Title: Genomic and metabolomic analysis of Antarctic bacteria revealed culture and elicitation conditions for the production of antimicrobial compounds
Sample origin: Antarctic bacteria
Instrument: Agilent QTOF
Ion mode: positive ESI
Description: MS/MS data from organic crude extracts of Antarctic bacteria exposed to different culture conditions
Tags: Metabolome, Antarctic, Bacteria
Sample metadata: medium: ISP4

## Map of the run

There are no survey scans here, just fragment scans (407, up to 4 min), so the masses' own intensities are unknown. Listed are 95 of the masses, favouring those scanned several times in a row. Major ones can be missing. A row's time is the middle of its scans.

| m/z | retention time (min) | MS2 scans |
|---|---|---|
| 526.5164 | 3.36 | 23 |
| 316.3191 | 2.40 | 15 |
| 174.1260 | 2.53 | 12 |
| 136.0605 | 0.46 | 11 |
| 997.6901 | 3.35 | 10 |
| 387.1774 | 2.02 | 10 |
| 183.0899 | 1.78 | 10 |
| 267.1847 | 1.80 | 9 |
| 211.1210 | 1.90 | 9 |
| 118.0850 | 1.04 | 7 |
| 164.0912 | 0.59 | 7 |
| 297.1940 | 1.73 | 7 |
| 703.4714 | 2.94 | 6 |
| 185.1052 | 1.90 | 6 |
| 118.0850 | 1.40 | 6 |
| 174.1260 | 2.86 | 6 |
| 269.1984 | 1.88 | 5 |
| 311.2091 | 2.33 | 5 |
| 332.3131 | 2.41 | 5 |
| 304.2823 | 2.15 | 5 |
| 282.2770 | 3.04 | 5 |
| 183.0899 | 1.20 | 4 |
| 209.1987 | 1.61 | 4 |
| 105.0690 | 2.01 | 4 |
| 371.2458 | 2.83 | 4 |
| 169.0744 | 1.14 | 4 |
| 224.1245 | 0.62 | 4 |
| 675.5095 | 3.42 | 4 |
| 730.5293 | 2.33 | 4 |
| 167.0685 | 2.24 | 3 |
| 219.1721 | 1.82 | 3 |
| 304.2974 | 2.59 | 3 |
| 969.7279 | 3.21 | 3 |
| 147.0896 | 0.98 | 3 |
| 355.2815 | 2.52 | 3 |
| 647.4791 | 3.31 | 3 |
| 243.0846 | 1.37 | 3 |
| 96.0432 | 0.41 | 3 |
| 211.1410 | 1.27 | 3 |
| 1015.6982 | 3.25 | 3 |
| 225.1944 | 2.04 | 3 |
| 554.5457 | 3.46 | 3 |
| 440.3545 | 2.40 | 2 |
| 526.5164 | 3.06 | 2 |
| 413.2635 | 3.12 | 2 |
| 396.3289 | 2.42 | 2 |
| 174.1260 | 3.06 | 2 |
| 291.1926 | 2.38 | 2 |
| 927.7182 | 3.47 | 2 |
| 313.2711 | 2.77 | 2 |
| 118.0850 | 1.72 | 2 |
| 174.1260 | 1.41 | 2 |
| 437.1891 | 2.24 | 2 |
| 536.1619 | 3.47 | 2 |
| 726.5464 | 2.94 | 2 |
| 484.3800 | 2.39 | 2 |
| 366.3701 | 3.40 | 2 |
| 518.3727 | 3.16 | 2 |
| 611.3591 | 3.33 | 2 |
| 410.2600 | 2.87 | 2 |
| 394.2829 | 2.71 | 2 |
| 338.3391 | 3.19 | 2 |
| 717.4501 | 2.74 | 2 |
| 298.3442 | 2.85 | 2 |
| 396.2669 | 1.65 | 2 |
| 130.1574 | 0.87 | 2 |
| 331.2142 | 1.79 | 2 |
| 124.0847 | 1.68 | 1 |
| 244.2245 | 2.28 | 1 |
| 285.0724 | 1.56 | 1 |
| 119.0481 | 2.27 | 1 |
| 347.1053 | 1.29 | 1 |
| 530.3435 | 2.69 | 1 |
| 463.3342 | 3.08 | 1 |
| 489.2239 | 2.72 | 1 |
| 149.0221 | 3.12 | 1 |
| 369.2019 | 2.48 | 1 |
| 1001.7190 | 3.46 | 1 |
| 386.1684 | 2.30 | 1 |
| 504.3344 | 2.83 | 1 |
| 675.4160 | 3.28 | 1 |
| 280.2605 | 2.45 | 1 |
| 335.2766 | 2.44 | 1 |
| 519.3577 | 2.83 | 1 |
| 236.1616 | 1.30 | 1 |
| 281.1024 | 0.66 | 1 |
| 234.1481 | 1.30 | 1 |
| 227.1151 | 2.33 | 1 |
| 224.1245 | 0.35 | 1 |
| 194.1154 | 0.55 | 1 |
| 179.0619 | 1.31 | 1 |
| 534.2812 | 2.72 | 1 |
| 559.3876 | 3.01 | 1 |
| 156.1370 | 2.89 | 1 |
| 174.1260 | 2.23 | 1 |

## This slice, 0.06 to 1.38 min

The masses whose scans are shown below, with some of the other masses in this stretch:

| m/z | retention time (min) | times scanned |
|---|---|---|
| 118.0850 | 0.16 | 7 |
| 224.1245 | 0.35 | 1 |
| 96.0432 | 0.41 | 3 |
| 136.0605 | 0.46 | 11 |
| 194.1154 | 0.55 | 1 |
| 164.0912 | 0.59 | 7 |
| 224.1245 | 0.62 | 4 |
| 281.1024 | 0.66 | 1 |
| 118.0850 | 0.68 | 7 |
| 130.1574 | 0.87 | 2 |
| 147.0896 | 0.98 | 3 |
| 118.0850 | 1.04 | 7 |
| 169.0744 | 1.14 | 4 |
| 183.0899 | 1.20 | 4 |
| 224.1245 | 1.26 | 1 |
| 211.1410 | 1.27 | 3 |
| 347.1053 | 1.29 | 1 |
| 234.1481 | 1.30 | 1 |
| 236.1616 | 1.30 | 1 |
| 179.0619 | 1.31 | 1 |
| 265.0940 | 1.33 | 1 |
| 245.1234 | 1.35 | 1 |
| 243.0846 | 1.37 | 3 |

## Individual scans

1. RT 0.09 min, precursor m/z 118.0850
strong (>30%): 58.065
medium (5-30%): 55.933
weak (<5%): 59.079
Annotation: Ion formula C5H12NO2+; adduct and structure open. Class: Carboxylic acids and derivatives.
Fragment ions: 58.065: C3H8N+

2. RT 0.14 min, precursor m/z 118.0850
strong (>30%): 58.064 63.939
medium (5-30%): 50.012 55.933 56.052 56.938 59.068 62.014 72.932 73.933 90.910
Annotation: Ion formula C5H12NO2+; adduct and structure open. This scan alone may not settle the call. Some main peaks are unassigned, so the spectrum may be mixed.

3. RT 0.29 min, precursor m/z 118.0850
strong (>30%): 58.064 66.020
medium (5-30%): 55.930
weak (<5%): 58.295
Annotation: Best ion formula, uncertain: C5H12NO2+.
Fragment ions: 58.064: C3H8N+

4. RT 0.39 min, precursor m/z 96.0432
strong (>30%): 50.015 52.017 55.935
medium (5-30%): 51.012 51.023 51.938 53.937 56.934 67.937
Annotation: Best ion formula, uncertain: C5H6NO+. Some main peaks are unassigned, so the spectrum may be mixed.

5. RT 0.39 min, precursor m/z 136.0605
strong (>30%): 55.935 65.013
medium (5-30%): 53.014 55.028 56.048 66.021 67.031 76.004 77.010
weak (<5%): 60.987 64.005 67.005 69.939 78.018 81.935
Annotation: Best ion formula, uncertain: C5H6N5+.
Fragment ions: 65.013: C3HN2+ | 55.028: C2H3N2+ | 53.014: C2HN2+

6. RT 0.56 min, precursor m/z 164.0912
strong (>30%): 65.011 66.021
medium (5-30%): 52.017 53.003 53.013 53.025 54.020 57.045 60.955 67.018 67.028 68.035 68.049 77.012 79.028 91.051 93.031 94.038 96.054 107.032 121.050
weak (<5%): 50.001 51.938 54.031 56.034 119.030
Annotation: Likely 6-dimethylaminopurine, CN(C)c1ncnc2nc[nH]c12 (C7H9N5, [M+H]+).
Fragment ions: 121.050: C5H5N4+ | 96.054: C4H6N3+ | 79.028: C4H3N2+ | 77.012: C4HN2+ | 68.049: C4H6N+ | 67.028: C3H3N2+ | 57.045: C2H5N2+ | 53.013: C2HN2+ | 52.017: C3H2N+ | 50.001: C3N+
Chance of each structure for C7H9N5 [M+H]+: 6-dimethylaminopurine, CN(C)c1ncnc2nc[nH]c12: 85% | something else: 15%

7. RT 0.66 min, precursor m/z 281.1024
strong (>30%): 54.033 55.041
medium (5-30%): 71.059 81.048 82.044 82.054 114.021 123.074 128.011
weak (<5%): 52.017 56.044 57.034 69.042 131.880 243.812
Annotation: Tentative formulas, best first: C15H13N4O2+ 0.62. If right, neutral C15H12N4O2, [M+H]+. If C15H13N4O2+: assigned ions: 71.059 C3H7N2+, 57.034 C3H5O+, 54.033 C3H4N+. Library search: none.

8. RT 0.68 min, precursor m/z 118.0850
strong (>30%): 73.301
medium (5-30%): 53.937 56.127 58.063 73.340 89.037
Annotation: Ion formula C5H12NO2+; adduct and structure open. This scan alone may not settle the call. Some main peaks are unassigned, so the spectrum may be mixed.

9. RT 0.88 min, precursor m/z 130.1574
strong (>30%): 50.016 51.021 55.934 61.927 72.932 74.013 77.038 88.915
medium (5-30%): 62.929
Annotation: Ion formula C8H20N+; adduct and structure open. This scan alone may not settle the call. Some main peaks are unassigned, so the spectrum may be mixed.

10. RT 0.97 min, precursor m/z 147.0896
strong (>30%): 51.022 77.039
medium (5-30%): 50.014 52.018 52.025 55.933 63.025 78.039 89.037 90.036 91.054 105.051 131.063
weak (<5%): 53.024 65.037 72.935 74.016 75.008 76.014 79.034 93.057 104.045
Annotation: Likely Dimethylbenzimidazole, Cc1cc2nc[nH]c2cc1C (C9H10N2, [M+H]+).
Fragment ions: 91.054: C7H7+ | 89.037: C7H5+ | 77.039: C6H5+ phenyl | 52.018: C3H2N+ | 51.022: C4H3+
Chance of each structure for C9H10N2 [M+H]+: Dimethylbenzimidazole, Cc1cc2nc[nH]c2cc1C: 72% | something else: 28%

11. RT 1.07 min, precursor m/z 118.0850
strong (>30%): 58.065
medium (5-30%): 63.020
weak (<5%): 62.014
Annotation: Best ion formula, uncertain: C5H12NO2+.
Fragment ions: 58.065: C3H8N+

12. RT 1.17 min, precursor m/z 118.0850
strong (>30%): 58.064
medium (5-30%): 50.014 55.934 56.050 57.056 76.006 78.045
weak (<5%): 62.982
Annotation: Best ion formula, uncertain: C5H12NO2+. Class: Carboxylic acids and derivatives.
Fragment ions: 58.064: C3H8N+ | 56.050: C3H6N+

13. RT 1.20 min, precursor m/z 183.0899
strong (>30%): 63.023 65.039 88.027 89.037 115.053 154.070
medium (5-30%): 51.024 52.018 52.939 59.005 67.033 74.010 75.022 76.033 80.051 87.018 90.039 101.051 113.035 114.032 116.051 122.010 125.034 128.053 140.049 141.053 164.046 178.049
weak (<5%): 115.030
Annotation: Ion formula C12H11N2+; adduct and structure open. This scan alone may not settle the call. Some main peaks are unassigned, so the spectrum may be mixed.

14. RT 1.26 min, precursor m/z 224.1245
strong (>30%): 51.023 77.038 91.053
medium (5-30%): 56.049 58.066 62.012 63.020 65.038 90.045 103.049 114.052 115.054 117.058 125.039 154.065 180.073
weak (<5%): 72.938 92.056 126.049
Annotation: Small ions: 58.066 C3H8N+, 56.049 C3H6N+. No formula scored well. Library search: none.

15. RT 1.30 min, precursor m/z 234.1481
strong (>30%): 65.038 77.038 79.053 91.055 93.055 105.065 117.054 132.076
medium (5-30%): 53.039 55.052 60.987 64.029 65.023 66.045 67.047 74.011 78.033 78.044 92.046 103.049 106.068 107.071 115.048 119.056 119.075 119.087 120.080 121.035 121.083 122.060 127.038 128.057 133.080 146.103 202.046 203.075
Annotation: Best ion formula, uncertain: C14H20NO2+. Some main peaks are unassigned, so the spectrum may be mixed.

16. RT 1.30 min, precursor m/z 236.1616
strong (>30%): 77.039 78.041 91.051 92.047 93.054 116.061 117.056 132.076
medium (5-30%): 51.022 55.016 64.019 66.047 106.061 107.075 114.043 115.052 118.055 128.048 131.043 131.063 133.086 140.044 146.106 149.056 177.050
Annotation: Best ion formula, uncertain: C14H22NO2+. Some main peaks are unassigned, so the spectrum may be mixed.

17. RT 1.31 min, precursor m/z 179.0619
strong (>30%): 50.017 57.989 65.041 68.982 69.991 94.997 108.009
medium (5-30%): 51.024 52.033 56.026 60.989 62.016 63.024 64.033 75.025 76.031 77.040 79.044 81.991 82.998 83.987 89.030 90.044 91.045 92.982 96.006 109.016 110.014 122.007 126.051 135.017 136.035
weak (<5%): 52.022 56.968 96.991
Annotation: Ion formula C9H11N2S+; adduct and structure open. This scan alone may not settle the call. Some main peaks are unassigned, so the spectrum may be mixed.

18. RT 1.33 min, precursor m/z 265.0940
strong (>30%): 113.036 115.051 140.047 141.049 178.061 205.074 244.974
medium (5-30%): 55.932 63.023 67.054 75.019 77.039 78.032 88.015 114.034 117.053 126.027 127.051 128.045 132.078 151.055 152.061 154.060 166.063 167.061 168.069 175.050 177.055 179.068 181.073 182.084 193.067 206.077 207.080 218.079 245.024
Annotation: Best ion formula, uncertain: C16H13N2O2+. This scan alone may not settle the call. Some main peaks are unassigned, so the spectrum may be mixed.

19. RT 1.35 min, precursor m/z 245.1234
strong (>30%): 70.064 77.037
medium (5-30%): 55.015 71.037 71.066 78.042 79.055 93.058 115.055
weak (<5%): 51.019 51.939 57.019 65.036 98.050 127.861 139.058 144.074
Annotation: Small ions: 79.055 C6H7+, 70.064 C4H8N+. Often a marker: 70.064 (proline immonium); isomers are possible. No formula scored well. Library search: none.

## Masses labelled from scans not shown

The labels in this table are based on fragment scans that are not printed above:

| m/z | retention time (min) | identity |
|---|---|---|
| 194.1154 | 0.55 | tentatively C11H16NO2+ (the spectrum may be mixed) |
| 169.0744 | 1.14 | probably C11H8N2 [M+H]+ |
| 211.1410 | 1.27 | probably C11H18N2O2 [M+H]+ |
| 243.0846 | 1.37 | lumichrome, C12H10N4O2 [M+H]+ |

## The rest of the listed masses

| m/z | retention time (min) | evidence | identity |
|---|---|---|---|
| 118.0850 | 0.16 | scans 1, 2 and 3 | C5H12NO2+ |
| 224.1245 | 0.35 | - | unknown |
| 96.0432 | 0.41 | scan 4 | tentatively C5H6NO+ (the spectrum may be mixed) |
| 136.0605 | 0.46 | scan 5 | tentatively C5H6N5+ |
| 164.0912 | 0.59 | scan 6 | likely 6-dimethylaminopurine, C7H9N5 [M+H]+ |
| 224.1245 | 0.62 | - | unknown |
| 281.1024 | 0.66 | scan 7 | unknown |
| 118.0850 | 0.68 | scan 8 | probably C5H12NO2+ (the spectrum may be mixed) |
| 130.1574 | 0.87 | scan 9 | probably C8H20N+ (the spectrum may be mixed) |
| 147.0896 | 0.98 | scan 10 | likely Dimethylbenzimidazole, C9H10N2 [M+H]+ |
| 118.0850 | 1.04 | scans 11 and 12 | tentatively C5H12NO2+ |
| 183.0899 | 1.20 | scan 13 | probably C12H11N2+ (the spectrum may be mixed) |
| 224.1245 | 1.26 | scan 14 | unknown |
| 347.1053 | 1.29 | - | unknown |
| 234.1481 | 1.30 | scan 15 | tentatively C14H20NO2+ (the spectrum may be mixed) |
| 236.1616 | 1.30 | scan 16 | tentatively C14H22NO2+ (the spectrum may be mixed) |
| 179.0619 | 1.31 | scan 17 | probably C9H11N2S+ (the spectrum may be mixed) |
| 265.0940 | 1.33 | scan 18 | tentatively C16H13N2O2+ (the spectrum may be mixed) |
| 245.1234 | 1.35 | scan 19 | unknown |